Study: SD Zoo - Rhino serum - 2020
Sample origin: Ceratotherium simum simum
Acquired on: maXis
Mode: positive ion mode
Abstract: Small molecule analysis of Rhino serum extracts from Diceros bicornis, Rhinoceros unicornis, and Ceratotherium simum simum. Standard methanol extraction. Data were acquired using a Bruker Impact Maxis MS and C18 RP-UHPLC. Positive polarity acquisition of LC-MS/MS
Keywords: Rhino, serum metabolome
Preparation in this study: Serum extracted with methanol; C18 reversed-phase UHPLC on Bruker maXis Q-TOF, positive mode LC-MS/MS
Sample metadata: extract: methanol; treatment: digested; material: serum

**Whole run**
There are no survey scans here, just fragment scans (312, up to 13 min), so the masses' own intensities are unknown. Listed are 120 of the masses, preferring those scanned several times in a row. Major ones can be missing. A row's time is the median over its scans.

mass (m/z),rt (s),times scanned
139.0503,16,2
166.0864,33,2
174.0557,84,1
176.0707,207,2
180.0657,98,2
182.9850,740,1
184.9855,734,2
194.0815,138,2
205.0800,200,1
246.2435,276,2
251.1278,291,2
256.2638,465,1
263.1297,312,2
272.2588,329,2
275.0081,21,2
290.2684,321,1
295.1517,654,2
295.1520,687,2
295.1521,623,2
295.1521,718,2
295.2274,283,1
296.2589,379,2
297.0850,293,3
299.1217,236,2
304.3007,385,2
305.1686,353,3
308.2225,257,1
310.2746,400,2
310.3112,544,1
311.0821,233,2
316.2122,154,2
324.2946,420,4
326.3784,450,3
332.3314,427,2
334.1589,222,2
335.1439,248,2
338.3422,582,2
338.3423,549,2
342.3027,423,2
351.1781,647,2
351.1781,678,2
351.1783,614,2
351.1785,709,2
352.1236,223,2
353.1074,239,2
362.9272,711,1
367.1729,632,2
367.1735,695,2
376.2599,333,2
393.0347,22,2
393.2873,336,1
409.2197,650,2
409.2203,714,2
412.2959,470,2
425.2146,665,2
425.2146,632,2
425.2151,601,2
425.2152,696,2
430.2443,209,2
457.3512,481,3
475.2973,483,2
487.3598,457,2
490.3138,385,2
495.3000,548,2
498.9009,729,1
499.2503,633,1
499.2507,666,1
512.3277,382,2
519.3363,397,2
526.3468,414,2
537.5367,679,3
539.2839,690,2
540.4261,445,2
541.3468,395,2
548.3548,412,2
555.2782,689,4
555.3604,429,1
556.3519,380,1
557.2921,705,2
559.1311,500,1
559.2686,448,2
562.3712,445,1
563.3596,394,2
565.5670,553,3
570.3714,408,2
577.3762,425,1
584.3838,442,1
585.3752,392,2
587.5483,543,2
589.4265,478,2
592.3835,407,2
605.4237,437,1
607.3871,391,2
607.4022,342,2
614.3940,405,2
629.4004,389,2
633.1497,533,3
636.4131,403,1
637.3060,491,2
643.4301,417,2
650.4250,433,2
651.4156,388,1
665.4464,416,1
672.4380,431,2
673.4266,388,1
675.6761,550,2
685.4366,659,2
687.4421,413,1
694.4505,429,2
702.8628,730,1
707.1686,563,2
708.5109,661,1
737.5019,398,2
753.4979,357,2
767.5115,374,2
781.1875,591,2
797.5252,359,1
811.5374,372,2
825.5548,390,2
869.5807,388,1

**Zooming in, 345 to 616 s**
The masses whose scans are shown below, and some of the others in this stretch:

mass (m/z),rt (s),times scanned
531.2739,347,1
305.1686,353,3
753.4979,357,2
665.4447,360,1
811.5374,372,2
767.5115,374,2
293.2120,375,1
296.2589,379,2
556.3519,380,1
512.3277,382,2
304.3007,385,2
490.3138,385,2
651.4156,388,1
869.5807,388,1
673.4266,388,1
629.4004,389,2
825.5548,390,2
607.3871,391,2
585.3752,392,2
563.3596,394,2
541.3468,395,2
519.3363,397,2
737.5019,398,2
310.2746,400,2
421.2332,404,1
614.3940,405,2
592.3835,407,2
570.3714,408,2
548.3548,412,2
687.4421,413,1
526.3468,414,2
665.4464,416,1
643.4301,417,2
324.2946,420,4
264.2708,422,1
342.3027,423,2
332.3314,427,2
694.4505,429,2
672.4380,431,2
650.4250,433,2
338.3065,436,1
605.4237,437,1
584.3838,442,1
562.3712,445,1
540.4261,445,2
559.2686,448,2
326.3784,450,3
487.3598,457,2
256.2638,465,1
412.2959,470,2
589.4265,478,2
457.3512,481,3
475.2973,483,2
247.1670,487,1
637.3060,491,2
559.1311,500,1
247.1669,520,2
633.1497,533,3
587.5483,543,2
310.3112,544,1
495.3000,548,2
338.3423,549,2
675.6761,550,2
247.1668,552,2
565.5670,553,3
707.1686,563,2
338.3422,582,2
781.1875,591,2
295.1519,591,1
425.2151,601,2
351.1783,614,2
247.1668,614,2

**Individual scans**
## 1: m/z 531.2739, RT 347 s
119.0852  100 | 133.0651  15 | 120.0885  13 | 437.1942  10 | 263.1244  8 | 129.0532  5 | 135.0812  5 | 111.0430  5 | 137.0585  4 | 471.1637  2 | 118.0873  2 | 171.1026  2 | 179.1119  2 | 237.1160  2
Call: By mass alone: 119.0852 C9H11+. Formula candidates: C25H43N2O8S+ 0.09.

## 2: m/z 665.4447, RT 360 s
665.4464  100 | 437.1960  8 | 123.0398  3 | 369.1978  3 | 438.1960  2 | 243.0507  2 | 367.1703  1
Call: Tentatively Paliperidone palmitate, CCCCCCCCCCCCCCCC(=O)OC1CCCn2c1nc(C)c(CCN1CCC(c3noc4cc(F)ccc34)CC1)c2=O or a related isomer (C39H57FN4O4, [M+H]+). This scan alone may not settle the call.
Assigned peaks:
- 665.4464 precursor
- 437.1960 C24H26FN4O3+
- 369.1978 C22H26FN2O2+
- 367.1703 C23H24FO3+
- 123.0398 C2H7N2O4+

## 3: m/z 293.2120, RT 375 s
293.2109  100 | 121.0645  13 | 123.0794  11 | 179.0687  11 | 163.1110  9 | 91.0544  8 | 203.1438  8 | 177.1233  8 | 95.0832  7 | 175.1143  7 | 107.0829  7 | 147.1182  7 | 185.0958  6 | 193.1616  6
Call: Tentative composition C18H29O3+.
Assigned peaks:
- 293.2109 precursor
- 203.1438 C14H19O+ loss of C4H10O2
- 179.0687 C10H11O3+ loss of C8H18
- 163.1110 C11H15O+ loss of C7H14O2
- 123.0794 C8H11O+ loss of C10H18O2
- 121.0645 C8H9O+ loss of C10H20O2
- 91.0544 C7H7+

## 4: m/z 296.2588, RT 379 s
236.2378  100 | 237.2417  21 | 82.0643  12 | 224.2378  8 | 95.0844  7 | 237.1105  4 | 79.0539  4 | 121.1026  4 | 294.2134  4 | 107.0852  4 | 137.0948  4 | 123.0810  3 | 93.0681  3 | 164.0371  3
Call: Likely the lipid Cer 18:1;O2 (C18H35NO3, [M+H-H2O]+).
Assigned peaks:
- 236.2378 C16H30N+ loss of C2H4O2
- 224.2378 C15H30N+ loss of C3H4O2
- 95.0844 C7H11+
- 82.0643 C5H8N+

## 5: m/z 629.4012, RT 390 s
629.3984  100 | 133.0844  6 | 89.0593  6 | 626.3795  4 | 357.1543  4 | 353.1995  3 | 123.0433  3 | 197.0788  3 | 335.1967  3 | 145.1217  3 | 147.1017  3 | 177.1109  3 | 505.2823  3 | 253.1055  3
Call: Tentative composition C35H58NaO8+. This scan alone may not settle the call.
Assigned peaks:
- 629.3984 precursor
- 335.1967 C21H28NaO2+
- 197.0788 C8H14NaO4+
- 147.1017 C7H15O3+
- 145.1217 C8H17O2+
- 123.0433 C7H7O2+

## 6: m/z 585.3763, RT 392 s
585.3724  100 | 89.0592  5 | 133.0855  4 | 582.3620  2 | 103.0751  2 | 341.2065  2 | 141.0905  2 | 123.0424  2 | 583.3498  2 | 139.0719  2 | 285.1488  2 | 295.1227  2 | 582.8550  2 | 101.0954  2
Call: Tentatively CCCCCCCCCCCCCCCCCCOCC(COP(=O)(O)OC1C(O)CC(O)C(O)C1O)OC or a related isomer (C28H57O10P, [M+H]+). This scan alone may not settle the call.
Assigned peaks:
- 585.3724 precursor
- 341.2065 C15H34O6P+
- 285.1488 C18H21O3+
- 141.0905 C8H13O2+
- 133.0855 C6H13O3+
- 103.0751 C5H11O2+
- 101.0954 C6H13O+
- 89.0592 C4H9O2+

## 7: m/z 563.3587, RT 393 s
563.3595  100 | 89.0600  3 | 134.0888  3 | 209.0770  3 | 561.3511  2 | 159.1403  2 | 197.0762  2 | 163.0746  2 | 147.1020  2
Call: Tentative composition C32H51O8+. This scan alone may not settle the call.

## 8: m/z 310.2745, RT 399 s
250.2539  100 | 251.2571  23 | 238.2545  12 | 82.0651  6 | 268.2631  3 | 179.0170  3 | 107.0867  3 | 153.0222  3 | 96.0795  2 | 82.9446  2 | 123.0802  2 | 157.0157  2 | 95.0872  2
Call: Likely the lipid Cer 19:1;O2 (C19H37NO3, [M+H-H2O]+).
Assigned peaks:
- 250.2539 C17H32N+ loss of C2H4O2
- 238.2545 C16H32N+ loss of C3H4O2
- 82.0651 C5H8N+

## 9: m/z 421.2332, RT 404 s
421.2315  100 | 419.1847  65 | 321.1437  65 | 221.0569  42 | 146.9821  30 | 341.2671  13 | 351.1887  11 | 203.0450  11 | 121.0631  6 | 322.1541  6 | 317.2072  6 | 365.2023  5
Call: C18H39NaO7P+; most likely C18H39O7P as [M+Na]+. No structure assigned. Class: Organic phosphoric acids and derivatives.
Assigned peaks:
- 421.2315 precursor
- 351.1887 C14H33NaO6P+ loss of C4H6O
- 341.2671 C18H38NaO4+ loss of HPO3
- 321.1437 C12H27NaO6P+ loss of C6H12O
- 146.9821 C2H5NaO4P+
Chance of each structure for C18H39O7P [M+Na]+:
- 16% Tri(butoxyethyl)phosphate, CCCCOCCOP(=O)(OCCOCCCC)OCCOCCCC
- 84% none of these

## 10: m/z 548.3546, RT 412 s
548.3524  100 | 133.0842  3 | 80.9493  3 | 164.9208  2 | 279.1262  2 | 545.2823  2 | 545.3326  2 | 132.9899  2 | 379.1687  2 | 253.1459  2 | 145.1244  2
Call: Tentative composition C24H55NO10P+. This scan alone may not settle the call.

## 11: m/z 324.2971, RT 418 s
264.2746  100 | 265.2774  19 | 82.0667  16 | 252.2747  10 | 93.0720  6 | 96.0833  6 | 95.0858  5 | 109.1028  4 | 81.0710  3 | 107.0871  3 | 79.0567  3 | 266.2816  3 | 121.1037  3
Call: Precursor loses C2H4O2 to 264.2746. By mass alone: 95.0858 C7H11+.

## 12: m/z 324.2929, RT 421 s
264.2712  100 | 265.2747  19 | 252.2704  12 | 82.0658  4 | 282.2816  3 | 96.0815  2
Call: Ion formula C20H38NO2+; adduct and structure open. This scan alone may not settle the call.

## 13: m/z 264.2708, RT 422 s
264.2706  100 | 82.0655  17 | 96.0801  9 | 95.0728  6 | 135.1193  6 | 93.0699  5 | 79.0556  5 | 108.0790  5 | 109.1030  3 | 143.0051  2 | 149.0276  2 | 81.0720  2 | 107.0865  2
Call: Tentative composition C18H34N+. This scan alone may not settle the call.
Assigned peaks:
- 264.2706 precursor
- 107.0865 C8H11+ loss of C10H23N
- 96.0801 C6H10N+ loss of C12H24
- 93.0699 C7H9+ loss of C11H25N
- 82.0655 C5H8N+ loss of C13H26

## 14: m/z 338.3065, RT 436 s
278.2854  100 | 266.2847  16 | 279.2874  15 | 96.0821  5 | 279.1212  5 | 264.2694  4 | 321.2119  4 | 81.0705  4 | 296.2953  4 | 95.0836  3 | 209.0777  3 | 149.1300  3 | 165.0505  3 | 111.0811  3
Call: Likely the lipid Cer 21:1;O2 (C21H41NO3, [M+H-H2O]+).
Assigned peaks:
- 278.2854 C19H36N+ loss of C2H4O2
- 266.2847 C18H36N+ loss of C3H4O2
- 264.2694 C18H34N+ loss of C3H6O2

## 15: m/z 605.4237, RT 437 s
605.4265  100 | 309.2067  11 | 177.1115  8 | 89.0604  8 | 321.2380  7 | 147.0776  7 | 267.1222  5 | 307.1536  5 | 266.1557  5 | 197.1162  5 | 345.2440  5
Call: Tentatively Polidocanol, CCCCCCCCCCCCOCCOCCOCCOCCOCCOCCOCCOCCOCCO or a related isomer (C30H62O10, [M+Na]+).
Assigned peaks:
- 605.4265 precursor
- 309.2067 C18H29O4+
- 197.1162 C11H17O3+
- 177.1115 C8H17O4+
- 89.0604 C4H9O2+

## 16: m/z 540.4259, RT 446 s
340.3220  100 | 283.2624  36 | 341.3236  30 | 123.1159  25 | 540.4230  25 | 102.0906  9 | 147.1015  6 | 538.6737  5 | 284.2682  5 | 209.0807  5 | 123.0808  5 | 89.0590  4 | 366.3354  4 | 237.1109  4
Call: C31H58NO6+; most likely C31H57NO6 as [M+H]+. No structure assigned. Class: Fatty Acyls.
Assigned peaks:
- 540.4230 precursor
- 366.3354 C23H44NO2+ loss of C8H14O4
- 340.3220 C21H42NO2+
- 283.2624 C18H35O2+
- 237.1109 C13H17O4+
- 209.0807 C11H13O4+
- 147.1015 C7H15O3+
- 123.1159 C9H15+
- 123.0808 C8H11O+
- 102.0906 C5H12NO+
Chance of each structure for C31H57NO6 [M+H]+:
- 23% CCCCCCCCCCCCCCCC(=O)OCCN1C(C)(C)CC(OC(=O)CCC(=O)O)CC1(C)C (in silico)
- 77% none of these

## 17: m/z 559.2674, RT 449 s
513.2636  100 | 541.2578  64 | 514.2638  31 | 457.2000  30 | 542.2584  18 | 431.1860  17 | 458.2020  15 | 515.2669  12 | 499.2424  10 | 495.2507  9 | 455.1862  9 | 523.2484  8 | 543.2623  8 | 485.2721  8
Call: Tentative composition C34H39O7+.
Assigned peaks:
- 541.2578 C34H37O6+ loss of H2O
- 523.2484 C34H35O5+ loss of 2 H2O
- 513.2636 C33H37O5+ loss of CH2O2
- 495.2507 C33H35O4+ loss of CH2O2 + H2O
- 485.2721 C32H37O4+ loss of C2H2O3
- 457.2000 C29H29O5+ loss of C5H10O2
- 455.1862 C29H27O5+ loss of C5H12O2
- 431.1860 C27H27O5+ loss of C7H12O2
Chance of each structure for C34H38O7 [M+H]+:
- 22% CC1(C)CCCC2(C)C3=CC(=O)C(=O)C(=C4C(=O)C5C(C)(C)CCCC5(C)c5cc(O)c(O)cc54)C3=C(O)C(O)=C12
- 6% CC(=O)C1=C(O)C2(O)C(=O)C3=C(O)c4c(O)ccc(-c5ccc(C(C)C)cc5)c4CC3(C)CC2(C)C(C(C)C)C1=O
- 72% none of these

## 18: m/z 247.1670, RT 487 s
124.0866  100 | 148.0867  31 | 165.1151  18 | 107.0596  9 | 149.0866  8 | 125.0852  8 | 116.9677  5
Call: Tentative composition C12H19N6+.
Assigned peaks:
- 148.0867 C8H10N3+ loss of C4H9N3
- 124.0866 C6H10N3+ loss of C6H9N3
- 107.0596 C6H7N2+ loss of C6H12N4

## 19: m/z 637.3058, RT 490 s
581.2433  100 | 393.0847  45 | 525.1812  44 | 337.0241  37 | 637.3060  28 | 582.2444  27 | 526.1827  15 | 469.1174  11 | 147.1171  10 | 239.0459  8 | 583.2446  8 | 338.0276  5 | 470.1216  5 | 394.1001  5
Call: Tentative composition C33H51O8P2+.
Assigned peaks:
- 637.3060 precursor
- 581.2433 C29H43O8P2+ loss of C4H8
- 525.1812 C25H35O8P2+ loss of C8H16
- 469.1174 C21H27O8P2+ loss of C12H24
- 393.0847 C15H23O8P2+
- 147.1171 C11H15+
Chance of each structure for C33H50O8P2 [M+H]+:
- 47% CC(C)(C)c1ccc(OP2(=O)OCC3(CO2)COP(=O)(Oc2ccc(C(C)(C)C)cc2C(C)(C)C)OC3)c(C(C)(C)C)c1
- 53% none of these

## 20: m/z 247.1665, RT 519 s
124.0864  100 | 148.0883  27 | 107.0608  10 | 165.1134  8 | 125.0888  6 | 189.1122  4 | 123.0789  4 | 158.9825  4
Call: Tentative composition C12H19N6+.
Assigned peaks:
- 189.1122 C10H13N4+ loss of C2H6N2
- 165.1134 C8H13N4+ loss of C4H6N2
- 124.0864 C6H10N3+ loss of C6H9N3
- 107.0608 C6H7N2+ loss of C6H12N4

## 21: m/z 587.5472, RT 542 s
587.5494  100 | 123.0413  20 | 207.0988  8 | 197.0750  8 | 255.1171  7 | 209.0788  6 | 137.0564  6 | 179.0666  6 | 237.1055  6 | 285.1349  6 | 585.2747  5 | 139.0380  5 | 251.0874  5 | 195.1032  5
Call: Tentative composition C36H72N2NaO2+. This ion alone may not settle the call.

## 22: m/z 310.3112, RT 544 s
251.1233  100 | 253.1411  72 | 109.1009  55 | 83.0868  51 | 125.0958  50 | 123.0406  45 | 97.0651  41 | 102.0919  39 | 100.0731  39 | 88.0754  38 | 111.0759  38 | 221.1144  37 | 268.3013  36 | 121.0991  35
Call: Tentative composition C20H40NO+. This scan alone may not settle the call. Some main peaks are unassigned, so the spectrum may be mixed.

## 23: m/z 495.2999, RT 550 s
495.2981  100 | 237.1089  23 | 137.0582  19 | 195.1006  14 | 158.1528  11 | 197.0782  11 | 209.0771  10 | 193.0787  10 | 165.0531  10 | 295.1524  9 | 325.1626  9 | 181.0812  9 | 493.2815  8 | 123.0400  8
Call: Ion formula C29H45NaO3P+; adduct and structure open. This ion alone may not settle the call.

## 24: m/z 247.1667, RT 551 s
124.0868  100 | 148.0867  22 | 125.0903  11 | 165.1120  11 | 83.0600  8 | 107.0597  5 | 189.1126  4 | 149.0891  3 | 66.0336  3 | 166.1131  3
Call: Tentative composition C12H19N6+.
Assigned peaks:
- 189.1126 C10H13N4+ loss of C2H6N2
- 165.1120 C8H13N4+ loss of C4H6N2
- 148.0867 C8H10N3+ loss of C4H9N3
- 124.0868 C6H10N3+ loss of C6H9N3
- 107.0597 C6H7N2+ loss of C6H12N4
- 83.0600 C4H7N2+ loss of C8H12N4

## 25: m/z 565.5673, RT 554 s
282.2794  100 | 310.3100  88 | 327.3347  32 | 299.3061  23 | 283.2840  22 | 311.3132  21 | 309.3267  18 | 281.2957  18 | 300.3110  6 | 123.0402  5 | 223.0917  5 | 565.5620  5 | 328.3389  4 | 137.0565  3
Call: Likely N-[2-(hexadecanoylamino)ethyl]octadecanamide, CCCCCCCCCCCCCCCCCC(=O)NCCNC(=O)CCCCCCCCCCCCCCC or a close isomer (C36H72N2O2, [M+H]+).
Assigned peaks:
- 565.5620 precursor
- 327.3347 C20H43N2O+
- 310.3100 C20H40NO+
- 309.3267 C20H41N2+
- 299.3061 C18H39N2O+
- 282.2794 C18H36NO+
- 281.2957 C18H37N2+

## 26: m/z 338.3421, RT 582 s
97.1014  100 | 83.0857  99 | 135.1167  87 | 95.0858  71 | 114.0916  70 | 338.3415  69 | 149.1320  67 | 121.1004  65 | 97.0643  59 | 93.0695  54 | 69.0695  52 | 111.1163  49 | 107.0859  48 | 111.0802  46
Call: C22H44NO+; most likely C22H43NO as [M+H]+. No structure assigned. Class: Fatty Acyls.
Assigned peaks:
- 338.3415 precursor
- 149.1320 C11H17+
- 135.1167 C10H15+
- 121.1004 C9H13+
- 114.0916 C6H12NO+
- 111.1163 C8H15+
- 111.0802 C7H11O+
- 107.0859 C8H11+
- 97.1014 C7H13+
- 97.0643 C6H9O+
- 95.0858 C7H11+
- 93.0695 C7H9+
- 83.0857 C6H11+
- 69.0695 C5H9+

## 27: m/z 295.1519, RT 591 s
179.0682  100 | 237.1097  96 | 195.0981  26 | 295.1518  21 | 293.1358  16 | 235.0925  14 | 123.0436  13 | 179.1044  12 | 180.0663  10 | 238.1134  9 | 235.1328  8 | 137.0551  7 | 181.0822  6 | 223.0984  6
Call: Tentative composition C14H24NaO5+.
Assigned peaks:
- 295.1518 precursor
- 237.1097 C11H18NaO4+ loss of C3H6O
- 235.1328 C14H19O3+
- 235.0925 C11H16NaO4+ loss of C3H8O
- 195.0981 C9H16NaO3+ loss of C5H8O2
- 181.0822 C8H14NaO3+ loss of C6H10O2
- 179.1044 C9H16NaO2+ loss of C5H8O3
- 179.0682 C8H12NaO3+ loss of C6H12O2
- 123.0436 C7H7O2+
Chance of each structure for C14H24O5 [M+Na]+:
- 16% 1,2-bis[(4S)-2,2-dimethyl-1,3-dioxolan-4-yl]but-3-en-2-ol, C=CC(O)(CC1COC(C)(C)O1)C1COC(C)(C)O1
- 84% none of these

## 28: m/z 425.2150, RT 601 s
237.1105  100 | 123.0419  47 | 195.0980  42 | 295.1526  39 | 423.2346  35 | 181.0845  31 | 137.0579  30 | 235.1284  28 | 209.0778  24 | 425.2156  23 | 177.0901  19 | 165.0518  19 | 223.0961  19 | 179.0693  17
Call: C20H34NaO8+; most likely C20H34O8 as [M+Na]+. No structure assigned.
Assigned peaks:
- 425.2156 precursor
- 235.1284 C12H20NaO3+ loss of C8H14O5
- 223.0961 C12H15O4+
- 209.0778 C9H14NaO4+
- 195.0980 C9H16NaO3+
- 179.0693 C10H11O3+
- 177.0901 C11H13O2+
- 165.0518 C7H10NaO3+
- 137.0579 C6H10NaO2+
- 123.0419 C5H8NaO2+

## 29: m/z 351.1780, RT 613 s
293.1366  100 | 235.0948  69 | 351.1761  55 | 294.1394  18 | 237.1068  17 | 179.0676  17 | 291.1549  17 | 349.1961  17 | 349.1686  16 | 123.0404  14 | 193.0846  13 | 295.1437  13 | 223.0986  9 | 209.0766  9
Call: C17H28NaO6+; most likely C17H28O6 as [M+Na]+. No structure assigned.
Assigned peaks:
- 351.1761 precursor
- 291.1549 C15H24NaO4+ loss of C2H4O2
- 235.0948 C11H16NaO4+ loss of C6H12O2
- 209.0766 C9H14NaO4+ loss of C8H14O2
- 179.0676 C8H12NaO3+ loss of C9H16O3
- 123.0404 C5H8NaO2+

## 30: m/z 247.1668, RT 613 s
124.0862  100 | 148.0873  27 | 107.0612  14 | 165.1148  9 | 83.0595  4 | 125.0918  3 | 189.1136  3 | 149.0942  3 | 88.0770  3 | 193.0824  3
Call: Tentative composition C12H19N6+.
Assigned peaks:
- 148.0873 C8H10N3+ loss of C4H9N3
- 124.0862 C6H10N3+ loss of C6H9N3
- 107.0612 C6H7N2+ loss of C6H12N4

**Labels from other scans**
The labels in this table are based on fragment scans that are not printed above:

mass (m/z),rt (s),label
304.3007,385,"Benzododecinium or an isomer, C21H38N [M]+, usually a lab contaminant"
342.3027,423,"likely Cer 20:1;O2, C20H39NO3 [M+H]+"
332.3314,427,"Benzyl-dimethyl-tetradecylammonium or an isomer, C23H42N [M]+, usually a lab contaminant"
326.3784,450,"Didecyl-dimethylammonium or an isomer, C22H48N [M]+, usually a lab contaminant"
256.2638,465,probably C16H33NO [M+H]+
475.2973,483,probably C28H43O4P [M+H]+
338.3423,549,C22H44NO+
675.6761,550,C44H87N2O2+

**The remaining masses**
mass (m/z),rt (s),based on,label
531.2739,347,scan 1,unassigned
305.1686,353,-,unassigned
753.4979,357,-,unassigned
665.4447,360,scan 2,"tentatively Paliperidone palmitate or an isomer, C39H57FN4O4 [M+H]+"
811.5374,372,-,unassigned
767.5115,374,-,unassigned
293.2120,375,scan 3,tentatively C18H29O3+
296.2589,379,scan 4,"likely Cer 18:1;O2, C18H35NO3 [M+H-H2O]+"
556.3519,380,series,"likely a PEG-type polymer or detergent, one of a series with steps of C2H4O"
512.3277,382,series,"likely a PEG-type polymer or detergent, one of a series with steps of C2H4O"
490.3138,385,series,"likely a PEG-type polymer or detergent, one of a series with steps of C2H4O"
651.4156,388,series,"likely a PEG-type polymer or detergent, one of a series with steps of C2H4O"
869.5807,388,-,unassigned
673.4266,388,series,"likely a PEG-type polymer or detergent, one of a series with steps of C2H4O"
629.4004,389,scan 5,"tentatively C35H58NaO8+, in a PEG-type series, so probably a contaminant"
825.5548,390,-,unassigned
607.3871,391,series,"likely a PEG-type polymer or detergent, one of a series with steps of C2H4O"
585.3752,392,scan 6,"tentatively CCCCCCCCCCCCCCCCCCOCC(COP(=O)(O)OC1C(O)CC(O)C(O)C1O)OC or an isomer, C28H57O10P [M+H]+, though it lies in a PEG-type series"
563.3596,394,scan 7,"tentatively C32H51O8+, in a PEG-type series, so probably a contaminant"
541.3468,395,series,"likely a PEG-type polymer or detergent, one of a series with steps of C2H4O"
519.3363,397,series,"likely a PEG-type polymer or detergent, one of a series with steps of C2H4O"
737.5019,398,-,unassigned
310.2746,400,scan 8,"likely Cer 19:1;O2, C19H37NO3 [M+H-H2O]+"
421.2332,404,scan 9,probably C18H39O7P [M+Na]+
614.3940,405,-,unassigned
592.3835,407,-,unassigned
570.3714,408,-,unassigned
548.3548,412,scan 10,tentatively C24H55NO10P+
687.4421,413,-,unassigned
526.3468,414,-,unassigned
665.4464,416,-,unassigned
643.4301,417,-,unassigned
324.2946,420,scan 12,probably C20H38NO2+
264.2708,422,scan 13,tentatively C18H34N+
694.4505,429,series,"likely a PEG-type polymer or detergent, one of a series with steps of C2H4O"
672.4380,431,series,"likely a PEG-type polymer or detergent, one of a series with steps of C2H4O"
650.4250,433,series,"likely a PEG-type polymer or detergent, one of a series with steps of C2H4O"
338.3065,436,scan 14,"likely Cer 21:1;O2, C21H41NO3 [M+H-H2O]+"
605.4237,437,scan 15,"tentatively Polidocanol or an isomer, C30H62O10 [M+Na]+, usually a lab contaminant"
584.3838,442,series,"likely a PEG-type polymer or detergent, one of a series with steps of C2H4O"
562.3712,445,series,"likely a PEG-type polymer or detergent, one of a series with steps of C2H4O"
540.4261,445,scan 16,probably C31H57NO6 [M+H]+
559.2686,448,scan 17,tentatively C34H39O7+
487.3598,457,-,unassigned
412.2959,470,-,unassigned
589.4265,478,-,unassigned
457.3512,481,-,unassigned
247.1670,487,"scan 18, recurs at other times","tentatively C12H19N6+ (perhaps background, or a peak's tail)"
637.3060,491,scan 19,tentatively C33H51O8P2+
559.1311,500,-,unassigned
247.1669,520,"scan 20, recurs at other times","tentatively C12H19N6+ (perhaps background, or a peak's tail)"
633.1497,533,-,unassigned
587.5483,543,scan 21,tentatively C36H72N2NaO2+
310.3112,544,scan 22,tentatively C20H40NO+ (the spectrum may be mixed)
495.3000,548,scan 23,probably C29H45NaO3P+
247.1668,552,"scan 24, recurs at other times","tentatively C12H19N6+ (perhaps background, or a peak's tail)"
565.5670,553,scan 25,"likely N-[2-(hexadecanoylamino)ethyl]octadecanamide or an isomer, C36H72N2O2 [M+H]+, usually a lab contaminant"
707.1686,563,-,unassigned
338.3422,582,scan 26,probably C22H43NO [M+H]+
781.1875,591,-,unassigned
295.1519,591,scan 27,tentatively C14H24NaO5+
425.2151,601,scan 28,probably C20H34O8 [M+Na]+
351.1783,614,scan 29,probably C17H28O6 [M+Na]+
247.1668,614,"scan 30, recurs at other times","tentatively C12H19N6+ (perhaps background, or a peak's tail)"